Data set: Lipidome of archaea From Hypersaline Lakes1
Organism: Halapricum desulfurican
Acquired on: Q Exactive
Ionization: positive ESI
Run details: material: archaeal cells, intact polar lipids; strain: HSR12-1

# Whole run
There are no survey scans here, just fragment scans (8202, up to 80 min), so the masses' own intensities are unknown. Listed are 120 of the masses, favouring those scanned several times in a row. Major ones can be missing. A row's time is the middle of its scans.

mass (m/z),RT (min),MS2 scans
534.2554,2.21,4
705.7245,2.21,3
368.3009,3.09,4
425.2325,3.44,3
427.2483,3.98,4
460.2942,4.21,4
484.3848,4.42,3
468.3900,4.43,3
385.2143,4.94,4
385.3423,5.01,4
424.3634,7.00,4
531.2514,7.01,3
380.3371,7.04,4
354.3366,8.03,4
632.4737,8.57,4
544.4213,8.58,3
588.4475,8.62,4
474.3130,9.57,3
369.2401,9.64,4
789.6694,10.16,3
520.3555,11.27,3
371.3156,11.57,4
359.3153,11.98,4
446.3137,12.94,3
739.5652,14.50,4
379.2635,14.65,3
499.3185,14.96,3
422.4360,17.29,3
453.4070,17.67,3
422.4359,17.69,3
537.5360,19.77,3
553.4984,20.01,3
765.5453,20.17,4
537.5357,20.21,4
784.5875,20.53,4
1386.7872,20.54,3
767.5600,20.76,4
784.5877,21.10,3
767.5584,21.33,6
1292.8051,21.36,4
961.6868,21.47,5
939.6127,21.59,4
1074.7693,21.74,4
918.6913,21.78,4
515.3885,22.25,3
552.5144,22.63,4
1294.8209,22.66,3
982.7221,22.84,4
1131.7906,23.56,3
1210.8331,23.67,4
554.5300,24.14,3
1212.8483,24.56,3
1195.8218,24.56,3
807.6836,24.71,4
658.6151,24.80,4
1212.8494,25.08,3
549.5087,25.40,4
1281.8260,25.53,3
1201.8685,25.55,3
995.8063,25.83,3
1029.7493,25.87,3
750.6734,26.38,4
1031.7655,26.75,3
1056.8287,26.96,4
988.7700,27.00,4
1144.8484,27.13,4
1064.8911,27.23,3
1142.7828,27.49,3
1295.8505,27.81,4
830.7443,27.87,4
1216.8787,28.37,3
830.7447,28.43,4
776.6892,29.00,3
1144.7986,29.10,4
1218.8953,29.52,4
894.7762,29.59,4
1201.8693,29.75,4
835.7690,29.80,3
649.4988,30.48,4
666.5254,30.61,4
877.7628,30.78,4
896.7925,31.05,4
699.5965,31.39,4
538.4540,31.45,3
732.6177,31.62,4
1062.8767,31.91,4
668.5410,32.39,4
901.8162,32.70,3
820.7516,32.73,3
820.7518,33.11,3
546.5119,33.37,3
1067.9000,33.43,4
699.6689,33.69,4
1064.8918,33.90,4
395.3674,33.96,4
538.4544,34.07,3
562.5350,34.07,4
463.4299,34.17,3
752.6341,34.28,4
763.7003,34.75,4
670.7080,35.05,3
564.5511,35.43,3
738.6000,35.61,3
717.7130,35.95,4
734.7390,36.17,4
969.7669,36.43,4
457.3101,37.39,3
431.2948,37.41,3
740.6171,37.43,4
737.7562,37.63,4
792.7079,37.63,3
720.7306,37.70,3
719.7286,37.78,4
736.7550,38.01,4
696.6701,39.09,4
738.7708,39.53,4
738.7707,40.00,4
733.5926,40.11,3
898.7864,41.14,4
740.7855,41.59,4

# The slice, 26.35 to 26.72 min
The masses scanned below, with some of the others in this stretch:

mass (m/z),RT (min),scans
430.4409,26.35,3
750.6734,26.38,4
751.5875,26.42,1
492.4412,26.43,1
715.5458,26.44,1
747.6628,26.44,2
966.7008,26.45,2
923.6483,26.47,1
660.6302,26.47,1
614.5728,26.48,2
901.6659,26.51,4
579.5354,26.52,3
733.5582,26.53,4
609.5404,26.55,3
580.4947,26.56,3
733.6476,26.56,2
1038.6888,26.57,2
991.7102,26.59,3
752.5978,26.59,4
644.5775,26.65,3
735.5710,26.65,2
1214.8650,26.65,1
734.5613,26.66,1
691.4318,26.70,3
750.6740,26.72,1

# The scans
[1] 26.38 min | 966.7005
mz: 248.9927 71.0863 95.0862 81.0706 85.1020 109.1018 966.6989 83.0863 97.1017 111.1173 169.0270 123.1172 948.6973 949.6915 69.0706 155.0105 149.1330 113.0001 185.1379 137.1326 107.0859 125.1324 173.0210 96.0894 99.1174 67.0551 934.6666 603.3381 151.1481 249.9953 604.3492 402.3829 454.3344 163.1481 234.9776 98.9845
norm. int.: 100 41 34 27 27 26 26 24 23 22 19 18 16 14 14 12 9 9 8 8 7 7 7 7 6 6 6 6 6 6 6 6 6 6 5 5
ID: By mass alone: 149.1330 C11H17+, 123.1172 C9H15+, 111.1173 C8H15+, 109.1018 C8H13+, 107.0859 C8H11+, 99.1174 C7H15+, 97.1017 C7H13+, 95.0862 C7H11+, 85.1020 C6H13+, 83.0863 C6H11+, 81.0706 C6H9+, 71.0863 C5H11+, 69.0706 C5H9+. No confident formula. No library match.

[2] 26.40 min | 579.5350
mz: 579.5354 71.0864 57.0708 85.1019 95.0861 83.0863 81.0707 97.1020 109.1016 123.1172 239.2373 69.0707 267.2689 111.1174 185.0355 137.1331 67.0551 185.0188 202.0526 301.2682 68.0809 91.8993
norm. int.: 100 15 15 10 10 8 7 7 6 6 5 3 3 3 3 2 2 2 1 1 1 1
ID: C37H71O4+; most likely C37H72O5 as [M+H-H2O]+. No structure assigned. Likely class: Glycerolipids.
Peak formulas, by exact mass: 57.0708: C4H9+; 67.0551: C5H7+; 69.0707: C5H9+; 71.0864: C5H11+; 81.0707: C6H9+; 83.0863: C6H11+; 85.1019: C6H13+; 95.0861: C7H11+; 97.1020: C7H13+; 109.1016: C8H13+; 111.1174: C8H15+; 123.1172: C9H15+; 137.1331: C10H17+; 239.2373: C16H31O+; 267.2689: C18H35O+; 579.5354: precursor

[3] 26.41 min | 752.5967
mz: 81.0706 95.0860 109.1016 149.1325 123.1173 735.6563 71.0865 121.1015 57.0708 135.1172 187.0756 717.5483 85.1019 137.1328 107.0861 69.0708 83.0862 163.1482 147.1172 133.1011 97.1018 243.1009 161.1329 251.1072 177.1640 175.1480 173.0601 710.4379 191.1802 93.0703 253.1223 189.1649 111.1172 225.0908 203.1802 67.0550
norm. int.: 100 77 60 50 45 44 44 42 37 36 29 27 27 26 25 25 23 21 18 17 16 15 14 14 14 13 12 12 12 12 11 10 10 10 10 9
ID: C51H78NO3+; most likely C51H74O3 as [M+NH4]+. No structure assigned.
Peak formulas, by exact mass: 57.0708: C4H9+; 67.0550: C5H7+; 69.0708: C5H9+; 71.0865: C5H11+; 81.0706: C6H9+; 83.0862: C6H11+; 85.1019: C6H13+; 93.0703: C7H9+; 95.0860: C7H11+; 97.1018: C7H13+; 107.0861: C8H11+; 109.1016: C8H13+; 111.1172: C8H15+; 121.1015: C9H13+; 123.1173: C9H15+; 133.1011: C10H13+; 135.1172: C10H15+; 137.1328: C10H17+; 147.1172: C11H15+; 149.1325: C11H17+; 161.1329: C12H17+; 163.1482: C12H19+; 173.0601: C11H9O2+; 175.1480: C13H19+; 177.1640: C13H21+; 187.0756: C12H11O2+; 189.1649: C14H21+; 191.1802: C14H23+; 203.1802: C15H23+; 251.1072: C17H15O2+

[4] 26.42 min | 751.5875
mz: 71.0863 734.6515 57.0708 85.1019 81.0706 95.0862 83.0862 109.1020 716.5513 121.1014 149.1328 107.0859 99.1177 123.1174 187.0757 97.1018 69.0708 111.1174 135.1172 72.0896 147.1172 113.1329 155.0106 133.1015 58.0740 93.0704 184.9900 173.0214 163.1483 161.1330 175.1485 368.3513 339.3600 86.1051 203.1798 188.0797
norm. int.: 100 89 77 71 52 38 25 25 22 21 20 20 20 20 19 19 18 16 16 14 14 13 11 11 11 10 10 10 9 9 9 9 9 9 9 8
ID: Mass differences fit H2O + NH3 to 716.5513. By mass alone: 161.1330 C12H17+, 149.1328 C11H17+, 147.1172 C11H15+, 135.1172 C10H15+, 133.1015 C10H13+, 123.1174 C9H15+, 121.1014 C9H13+, 113.1329 C8H17+, 111.1174 C8H15+, 109.1020 C8H13+, 107.0859 C8H11+, 99.1177 C7H15+, 97.1018 C7H13+, 95.0862 C7H11+, 93.0704 C7H9+, 85.1019 C6H13+, 83.0862 C6H11+, 81.0706 C6H9+, 71.0863 C5H11+. No confident formula. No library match.

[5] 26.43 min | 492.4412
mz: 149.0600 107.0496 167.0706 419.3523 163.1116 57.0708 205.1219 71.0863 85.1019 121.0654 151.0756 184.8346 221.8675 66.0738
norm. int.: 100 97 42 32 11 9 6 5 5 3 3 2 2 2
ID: Tentatively octadecyl 3-(3-tert-butyl-4-hydroxyphenyl)propanoate, CCCCCCCCCCCCCCCCCCOC(=O)CCc1ccc(O)c(C(C)(C)C)c1 or a related isomer (C31H54O3, [M+NH4]+). Likely class: Fatty Acyls.
Peak formulas, by exact mass: 57.0708: C4H9+; 71.0863: C5H11+; 85.1019: C6H13+; 107.0496: C7H7O+; 149.0600: C9H9O2+; 163.1116: C11H15O+; 167.0706: C9H11O3+
Ranked candidates for C31H54O3 [M+NH4]+: octadecyl 3-(3-tert-butyl-4-hydroxyphenyl)propanoate, CCCCCCCCCCCCCCCCCCOC(=O)CCc1ccc(O)c(C(C)(C)C)c1, p=0.41; tetradecyl 3-(3,5-ditert-butyl-4-hydroxyphenyl)propanoate, CCCCCCCCCCCCCCOC(=O)CCc1cc(C(C)(C)C)c(O)c(C(C)(C)C)c1, p=0.04; something else, p=0.55

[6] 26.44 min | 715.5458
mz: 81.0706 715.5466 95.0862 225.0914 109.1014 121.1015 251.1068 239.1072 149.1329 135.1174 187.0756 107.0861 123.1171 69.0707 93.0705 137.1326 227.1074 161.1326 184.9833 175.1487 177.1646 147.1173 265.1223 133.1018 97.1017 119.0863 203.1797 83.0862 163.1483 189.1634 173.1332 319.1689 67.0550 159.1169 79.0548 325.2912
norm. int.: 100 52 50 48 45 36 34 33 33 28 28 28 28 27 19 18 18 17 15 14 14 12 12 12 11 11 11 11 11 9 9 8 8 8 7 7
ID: Tentative composition C51H71O2+.
Peak formulas, by exact mass: 67.0550: C5H7+; 69.0707: C5H9+; 79.0548: C6H7+; 81.0706: C6H9+; 83.0862: C6H11+; 93.0705: C7H9+; 95.0862: C7H11+; 97.1017: C7H13+; 107.0861: C8H11+; 109.1014: C8H13+; 119.0863: C9H11+; 121.1015: C9H13+; 123.1171: C9H15+; 133.1018: C10H13+; 135.1174: C10H15+; 137.1326: C10H17+; 147.1173: C11H15+; 149.1329: C11H17+; 159.1169: C12H15+; 161.1326: C12H17+; 163.1483: C12H19+; 173.1332: C13H17+; 175.1487: C13H19+; 177.1646: C13H21+; 187.0756: C12H11O2+; 203.1797: C15H23+; 225.0914: C15H13O2+; 227.1074: C15H15O2+; 239.1072: C16H15O2+; 325.2912: C24H37+; 715.5466: precursor

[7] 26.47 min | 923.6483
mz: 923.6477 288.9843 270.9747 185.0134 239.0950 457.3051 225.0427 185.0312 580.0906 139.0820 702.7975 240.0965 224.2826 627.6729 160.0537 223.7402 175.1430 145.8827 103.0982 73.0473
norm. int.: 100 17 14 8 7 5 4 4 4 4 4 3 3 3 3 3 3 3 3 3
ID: Tentative composition C47H98NaO11P2+. This ion alone may not settle the call.

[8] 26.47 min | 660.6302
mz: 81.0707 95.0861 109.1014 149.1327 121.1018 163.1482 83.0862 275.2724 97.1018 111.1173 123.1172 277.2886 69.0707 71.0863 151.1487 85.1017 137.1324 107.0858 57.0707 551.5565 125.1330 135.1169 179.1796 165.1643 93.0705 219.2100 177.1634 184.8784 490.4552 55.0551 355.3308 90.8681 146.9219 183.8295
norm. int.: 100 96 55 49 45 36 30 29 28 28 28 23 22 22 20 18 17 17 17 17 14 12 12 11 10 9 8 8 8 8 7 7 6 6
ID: Ranked ion formulas (unconfirmed): C43H82NO3+ 0.77. Assuming C43H82NO3+: assigned product ions: 551.5565 C40H71+, 179.1796 C13H23+, 165.1643 C12H21+, 163.1482 C12H19+, 151.1487 C11H19+, 149.1327 C11H17+, 137.1324 C10H17+, 135.1169 C10H15+, 125.1330 C9H17+, 123.1172 C9H15+, 121.1018 C9H13+, 111.1173 C8H15+, 109.1014 C8H13+, 107.0858 C8H11+, 97.1018 C7H13+, 95.0861 C7H11+, 93.0705 C7H9+, 85.1017 C6H13+, 83.0862 C6H11+, 81.0707 C6H9+, 71.0863 C5H11+, 69.0707 C5H9+, 57.0707 C4H9+, 55.0551 C4H7+. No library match.

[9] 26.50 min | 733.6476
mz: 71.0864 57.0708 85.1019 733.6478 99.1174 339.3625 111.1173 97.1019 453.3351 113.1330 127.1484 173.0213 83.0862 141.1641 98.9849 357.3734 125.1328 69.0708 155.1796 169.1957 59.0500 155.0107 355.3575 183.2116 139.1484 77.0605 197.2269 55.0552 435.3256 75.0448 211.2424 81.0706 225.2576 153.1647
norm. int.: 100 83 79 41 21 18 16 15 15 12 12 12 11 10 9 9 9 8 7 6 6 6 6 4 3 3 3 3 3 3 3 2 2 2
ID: C43H90O6P+; most likely C43H89O6P as [M+H]+. No structure assigned.
Peak formulas, by exact mass: 57.0708: C4H9+; 59.0500: C3H7O+; 69.0708: C5H9+; 71.0864: C5H11+; 83.0862: C6H11+; 85.1019: C6H13+; 97.1019: C7H13+; 98.9849: H4O4P+; 99.1174: C7H15+; 111.1173: C8H15+; 113.1330: C8H17+; 125.1328: C9H17+; 127.1484: C9H19+; 141.1641: C10H21+; 155.0107: C3H8O5P+; 155.1796: C11H23+; 169.1957: C12H25+; 173.0213: C3H10O6P+; 357.3734: C23H49O2+; 453.3351: C23H50O6P+; 733.6478: precursor
Ranked candidates for C43H89O6P [M+H]+: 2,3-bis-O-phytanyl-glycerol 1-phosphate, CC(C)CCCC(C)CCCC(C)CCCC(C)CCOCC(COP(=O)(O)O)OCCC(C)CCCC(C)CCCC(C)CCCC(C)C, p=0.30; something else, p=0.70

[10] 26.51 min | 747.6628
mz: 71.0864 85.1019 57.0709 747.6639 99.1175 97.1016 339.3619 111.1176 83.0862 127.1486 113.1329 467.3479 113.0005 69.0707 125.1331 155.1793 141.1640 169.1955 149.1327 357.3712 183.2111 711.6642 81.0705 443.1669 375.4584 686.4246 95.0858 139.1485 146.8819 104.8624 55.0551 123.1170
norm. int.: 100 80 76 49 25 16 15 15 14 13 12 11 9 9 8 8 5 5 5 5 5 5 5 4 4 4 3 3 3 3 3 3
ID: By mass alone: 169.1955 C12H25+, 141.1640 C10H21+, 127.1486 C9H19+, 125.1331 C9H17+, 113.1329 C8H17+, 111.1176 C8H15+, 99.1175 C7H15+, 97.1016 C7H13+, 85.1019 C6H13+, 83.0862 C6H11+. No confident formula. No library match.

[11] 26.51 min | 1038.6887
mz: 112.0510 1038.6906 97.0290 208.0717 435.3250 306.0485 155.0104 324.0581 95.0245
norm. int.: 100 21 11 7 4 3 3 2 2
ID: Tentatively CDP-2,3-bis-O-(phytanyl)-glycerol, CC(C)CCCC(C)CCCC(C)CCCC(C)CCOCC(COP(=O)(O)OP(=O)(O)OCC1OC(n2ccc(N)nc2=O)C(O)C1O)OCCC(C)CCCC(C)CCCC(C)CCCC(C)C or a related isomer (C52H101N3O13P2, [M+H]+).
Peak formulas, by exact mass: 97.0290: C5H5O2+; 112.0510: C4H6N3O+; 208.0717: C9H10N3O3+; 1038.6906: precursor
Ranked candidates for C52H101N3O13P2 [M+H]+: CDP-2,3-bis-O-(phytanyl)-glycerol, CC(C)CCCC(C)CCCC(C)CCCC(C)CCOCC(COP(=O)(O)OP(=O)(O)OCC1OC(n2ccc(N)nc2=O)C(O)C1O)OCCC(C)CCCC(C)CCCC(C)CCCC(C)C, p=0.30; something else, p=0.70

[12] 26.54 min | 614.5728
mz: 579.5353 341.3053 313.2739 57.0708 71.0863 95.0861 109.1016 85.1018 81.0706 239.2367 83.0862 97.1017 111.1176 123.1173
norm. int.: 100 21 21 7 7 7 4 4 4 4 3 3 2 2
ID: Appears at about the same time as scan 2, and together they fit one molecule, C37H72O5, as [M+H-H2O]+ there and [M+NH4]+ here. [M+NH4]+ of DG 16:0_18:0, C37H72O5 (rule-based lipid annotation). The spectrum gives chain length, not branching or attachment site.
Peak formulas, by exact mass: 57.0708: C4H9+; 71.0863: C5H11+; 95.0861: C7H11+; 109.1016: C8H13+

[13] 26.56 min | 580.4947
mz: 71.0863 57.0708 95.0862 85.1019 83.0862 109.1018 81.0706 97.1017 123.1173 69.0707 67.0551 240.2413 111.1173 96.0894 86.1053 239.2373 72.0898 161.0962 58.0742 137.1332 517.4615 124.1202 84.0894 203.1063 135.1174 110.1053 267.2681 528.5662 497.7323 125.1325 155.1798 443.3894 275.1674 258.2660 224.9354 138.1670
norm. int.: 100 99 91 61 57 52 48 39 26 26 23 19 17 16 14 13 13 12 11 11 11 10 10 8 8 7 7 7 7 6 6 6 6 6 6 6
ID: C35H66NO5+; most likely C35H62O5 as [M+NH4]+. No structure assigned.
Peak formulas, by exact mass: 57.0708: C4H9+; 67.0551: C5H7+; 69.0707: C5H9+; 71.0863: C5H11+; 81.0706: C6H9+; 83.0862: C6H11+; 85.1019: C6H13+; 95.0862: C7H11+; 97.1017: C7H13+; 109.1018: C8H13+; 111.1173: C8H15+; 123.1173: C9H15+; 125.1325: C9H17+; 135.1174: C10H15+; 137.1332: C10H17+; 155.1798: C11H23+; 161.0962: C11H13O+; 239.2373: C16H31O+

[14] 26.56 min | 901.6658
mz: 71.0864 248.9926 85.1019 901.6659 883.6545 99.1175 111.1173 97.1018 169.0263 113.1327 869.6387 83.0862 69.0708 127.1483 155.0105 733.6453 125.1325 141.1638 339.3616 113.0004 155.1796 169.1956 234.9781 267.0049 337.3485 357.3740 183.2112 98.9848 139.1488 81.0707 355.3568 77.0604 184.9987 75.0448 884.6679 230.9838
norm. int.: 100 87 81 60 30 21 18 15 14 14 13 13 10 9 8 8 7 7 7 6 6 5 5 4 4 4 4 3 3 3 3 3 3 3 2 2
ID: Tentatively PGP-Me, COP(=O)(O)OCC(O)COP(=O)(O)OCC(COCCC(C)CCCC(C)CCCC(C)CCCC(C)C)OCCC(C)CCCC(C)CCCC(C)CCCC(C)C or a related isomer (C47H98O11P2, [M+H]+).
Peak formulas, by exact mass: 69.0708: C5H9+; 71.0864: C5H11+; 83.0862: C6H11+; 85.1019: C6H13+; 97.1018: C7H13+; 99.1175: C7H15+; 111.1173: C8H15+; 113.0004: CH6O4P+; 113.1327: C8H17+; 125.1325: C9H17+; 127.1483: C9H19+; 141.1638: C10H21+; 155.0105: C3H8O5P+; 155.1796: C11H23+; 169.0263: C4H10O5P+; 169.1956: C12H25+; 183.2112: C13H27+; 234.9781: C3H9O8P2+; 248.9926: C4H11O8P2+; 267.0049: C4H13O9P2+; 337.3485: C23H45O+; 357.3740: C23H49O2+; 901.6659: precursor

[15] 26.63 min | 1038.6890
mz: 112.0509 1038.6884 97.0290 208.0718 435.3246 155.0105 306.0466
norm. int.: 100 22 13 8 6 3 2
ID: Tentatively CDP-2,3-bis-O-(phytanyl)-glycerol, CC(C)CCCC(C)CCCC(C)CCCC(C)CCOCC(COP(=O)(O)OP(=O)(O)OCC1OC(n2ccc(N)nc2=O)C(O)C1O)OCCC(C)CCCC(C)CCCC(C)CCCC(C)C or a related isomer (C52H101N3O13P2, [M+H]+).
Peak formulas, by exact mass: 97.0290: C5H5O2+; 112.0509: C4H6N3O+; 208.0718: C9H10N3O3+; 1038.6884: precursor
Ranked candidates for C52H101N3O13P2 [M+H]+: CDP-2,3-bis-O-(phytanyl)-glycerol, CC(C)CCCC(C)CCCC(C)CCCC(C)CCOCC(COP(=O)(O)OP(=O)(O)OCC1OC(n2ccc(N)nc2=O)C(O)C1O)OCCC(C)CCCC(C)CCCC(C)CCCC(C)C, p=0.30; something else, p=0.70

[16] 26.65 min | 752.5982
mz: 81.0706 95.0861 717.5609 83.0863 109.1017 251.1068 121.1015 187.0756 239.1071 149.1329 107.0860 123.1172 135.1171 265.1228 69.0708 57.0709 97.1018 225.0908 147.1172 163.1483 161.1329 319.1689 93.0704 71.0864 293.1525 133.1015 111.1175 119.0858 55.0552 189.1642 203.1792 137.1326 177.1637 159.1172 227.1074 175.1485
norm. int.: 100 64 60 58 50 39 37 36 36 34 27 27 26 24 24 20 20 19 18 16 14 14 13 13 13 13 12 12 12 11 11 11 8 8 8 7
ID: C51H78NO3+; most likely C51H74O3 as [M+NH4]+. No structure assigned.
Peak formulas, by exact mass: 55.0552: C4H7+; 57.0709: C4H9+; 69.0708: C5H9+; 71.0864: C5H11+; 81.0706: C6H9+; 83.0863: C6H11+; 93.0704: C7H9+; 95.0861: C7H11+; 97.1018: C7H13+; 107.0860: C8H11+; 109.1017: C8H13+; 111.1175: C8H15+; 119.0858: C9H11+; 121.1015: C9H13+; 123.1172: C9H15+; 133.1015: C10H13+; 135.1171: C10H15+; 137.1326: C10H17+; 147.1172: C11H15+; 149.1329: C11H17+; 159.1172: C12H15+; 161.1329: C12H17+; 163.1483: C12H19+; 175.1485: C13H19+; 177.1637: C13H21+; 187.0756: C12H11O2+; 189.1642: C14H21+; 227.1074: C15H15O2+; 239.1071: C16H15O2+; 265.1228: C18H17O2+

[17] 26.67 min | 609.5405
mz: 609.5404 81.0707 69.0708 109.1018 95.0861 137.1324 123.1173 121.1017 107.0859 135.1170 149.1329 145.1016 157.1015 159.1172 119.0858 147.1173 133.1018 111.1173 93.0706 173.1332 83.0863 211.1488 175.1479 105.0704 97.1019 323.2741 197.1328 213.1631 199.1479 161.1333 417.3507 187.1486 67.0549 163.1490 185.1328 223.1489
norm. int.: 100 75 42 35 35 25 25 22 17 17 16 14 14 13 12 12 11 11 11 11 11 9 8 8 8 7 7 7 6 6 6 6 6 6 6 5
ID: By mass alone: 173.1332 C13H17+, 163.1490 C12H19+, 161.1333 C12H17+, 159.1172 C12H15+, 157.1015 C12H13+, 149.1329 C11H17+, 147.1173 C11H15+, 145.1016 C11H13+, 135.1170 C10H15+, 133.1018 C10H13+, 123.1173 C9H15+, 121.1017 C9H13+, 119.0858 C9H11+, 111.1173 C8H15+, 109.1018 C8H13+, 107.0859 C8H11+, 105.0704 C8H9+, 97.1019 C7H13+, 95.0861 C7H11+, 93.0706 C7H9+, 83.0863 C6H11+, 81.0707 C6H9+, 67.0549 C5H7+. No confident formula. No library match.

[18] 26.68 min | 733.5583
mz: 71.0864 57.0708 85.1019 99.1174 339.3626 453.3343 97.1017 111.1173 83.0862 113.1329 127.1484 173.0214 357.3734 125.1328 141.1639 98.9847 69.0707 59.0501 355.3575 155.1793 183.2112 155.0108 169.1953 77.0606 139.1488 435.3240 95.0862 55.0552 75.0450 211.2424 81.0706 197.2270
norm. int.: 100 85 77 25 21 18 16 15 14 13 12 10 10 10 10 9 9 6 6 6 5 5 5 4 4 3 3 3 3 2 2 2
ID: Tentative composition C51H73O3+. This ion alone may not settle the call.
Peak formulas, by exact mass: 57.0708: C4H9+; 59.0501: C3H7O+; 69.0707: C5H9+; 71.0864: C5H11+; 77.0606: C3H9O2+; 83.0862: C6H11+; 85.1019: C6H13+; 97.1017: C7H13+; 99.1174: C7H15+; 111.1173: C8H15+; 113.1329: C8H17+; 125.1328: C9H17+; 127.1484: C9H19+; 141.1639: C10H21+; 155.1793: C11H23+; 169.1953: C12H25+; 183.2112: C13H27+; 357.3734: C23H49O2+

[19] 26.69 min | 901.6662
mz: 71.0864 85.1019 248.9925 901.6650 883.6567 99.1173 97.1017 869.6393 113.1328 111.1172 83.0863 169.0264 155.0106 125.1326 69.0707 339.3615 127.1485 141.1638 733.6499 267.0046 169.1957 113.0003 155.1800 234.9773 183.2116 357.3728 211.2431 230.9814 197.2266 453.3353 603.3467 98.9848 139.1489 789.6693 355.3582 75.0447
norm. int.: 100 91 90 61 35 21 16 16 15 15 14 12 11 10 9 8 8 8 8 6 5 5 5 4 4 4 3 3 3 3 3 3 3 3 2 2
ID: Tentatively PGP-Me, COP(=O)(O)OCC(O)COP(=O)(O)OCC(COCCC(C)CCCC(C)CCCC(C)CCCC(C)C)OCCC(C)CCCC(C)CCCC(C)CCCC(C)C or a related isomer (C47H98O11P2, [M+H]+).
Peak formulas, by exact mass: 69.0707: C5H9+; 71.0864: C5H11+; 83.0863: C6H11+; 85.1019: C6H13+; 97.1017: C7H13+; 99.1173: C7H15+; 111.1172: C8H15+; 113.0003: CH6O4P+; 113.1328: C8H17+; 125.1326: C9H17+; 127.1485: C9H19+; 141.1638: C10H21+; 155.0106: C3H8O5P+; 155.1800: C11H23+; 169.0264: C4H10O5P+; 169.1957: C12H25+; 234.9773: C3H9O8P2+; 267.0046: C4H13O9P2+; 733.6499: C43H90O6P+; 883.6567: C47H97O10P2+; 901.6650: precursor

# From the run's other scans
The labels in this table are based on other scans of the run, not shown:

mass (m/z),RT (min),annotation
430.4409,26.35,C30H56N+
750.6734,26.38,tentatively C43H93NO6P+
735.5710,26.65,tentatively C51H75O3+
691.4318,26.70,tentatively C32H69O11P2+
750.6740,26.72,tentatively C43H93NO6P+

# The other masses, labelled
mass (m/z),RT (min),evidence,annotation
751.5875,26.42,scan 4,not assigned
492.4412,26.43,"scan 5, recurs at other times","tentatively octadecyl 3-(3-tert-butyl-4-hydroxyphenyl)propanoate or an isomer, C31H54O3 [M+NH4]+, usually a lab contaminant (perhaps background, or a peak's tail)"
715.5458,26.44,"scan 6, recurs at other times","tentatively C51H71O2+ (perhaps background, or a peak's tail)"
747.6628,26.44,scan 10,not assigned
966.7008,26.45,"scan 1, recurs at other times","not assigned (perhaps background, or a peak's tail)"
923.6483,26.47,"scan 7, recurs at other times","tentatively C47H98NaO11P2+ (perhaps background, or a peak's tail)"
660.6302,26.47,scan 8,not assigned
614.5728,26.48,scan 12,"DG 16:0_18:0, C37H72O5 [M+NH4]+"
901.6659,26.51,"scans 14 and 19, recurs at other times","tentatively PGP-Me or an isomer, C47H98O11P2 [M+H]+ (perhaps background, or a peak's tail)"
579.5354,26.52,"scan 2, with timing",probably [M+H-H2O]+ of the molecule that gives 614.5728 (DG 16:0_18:0)
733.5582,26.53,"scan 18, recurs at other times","tentatively C51H73O3+ (perhaps background, or a peak's tail)"
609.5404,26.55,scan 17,not assigned
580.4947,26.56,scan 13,probably C35H62O5 [M+NH4]+
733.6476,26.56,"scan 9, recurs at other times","probably C43H89O6P [M+H]+ (perhaps background, or a peak's tail)"
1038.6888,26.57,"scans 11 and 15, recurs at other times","tentatively CDP-2,3-bis-O-(phytanyl)-glycerol or an isomer, C52H101N3O13P2 [M+H]+ (perhaps background, or a peak's tail)"
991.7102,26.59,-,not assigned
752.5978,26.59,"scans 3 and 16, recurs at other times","probably C51H74O3 [M+NH4]+ (perhaps background, or a peak's tail)"
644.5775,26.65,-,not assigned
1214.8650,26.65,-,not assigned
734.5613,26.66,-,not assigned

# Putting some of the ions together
- At 26.48 min, 2 masses probably come from one molecule, DG 16:0_18:0 (C37H72O5): 614.5728 [M+NH4]+ and 579.5354 [M+H-H2O]+.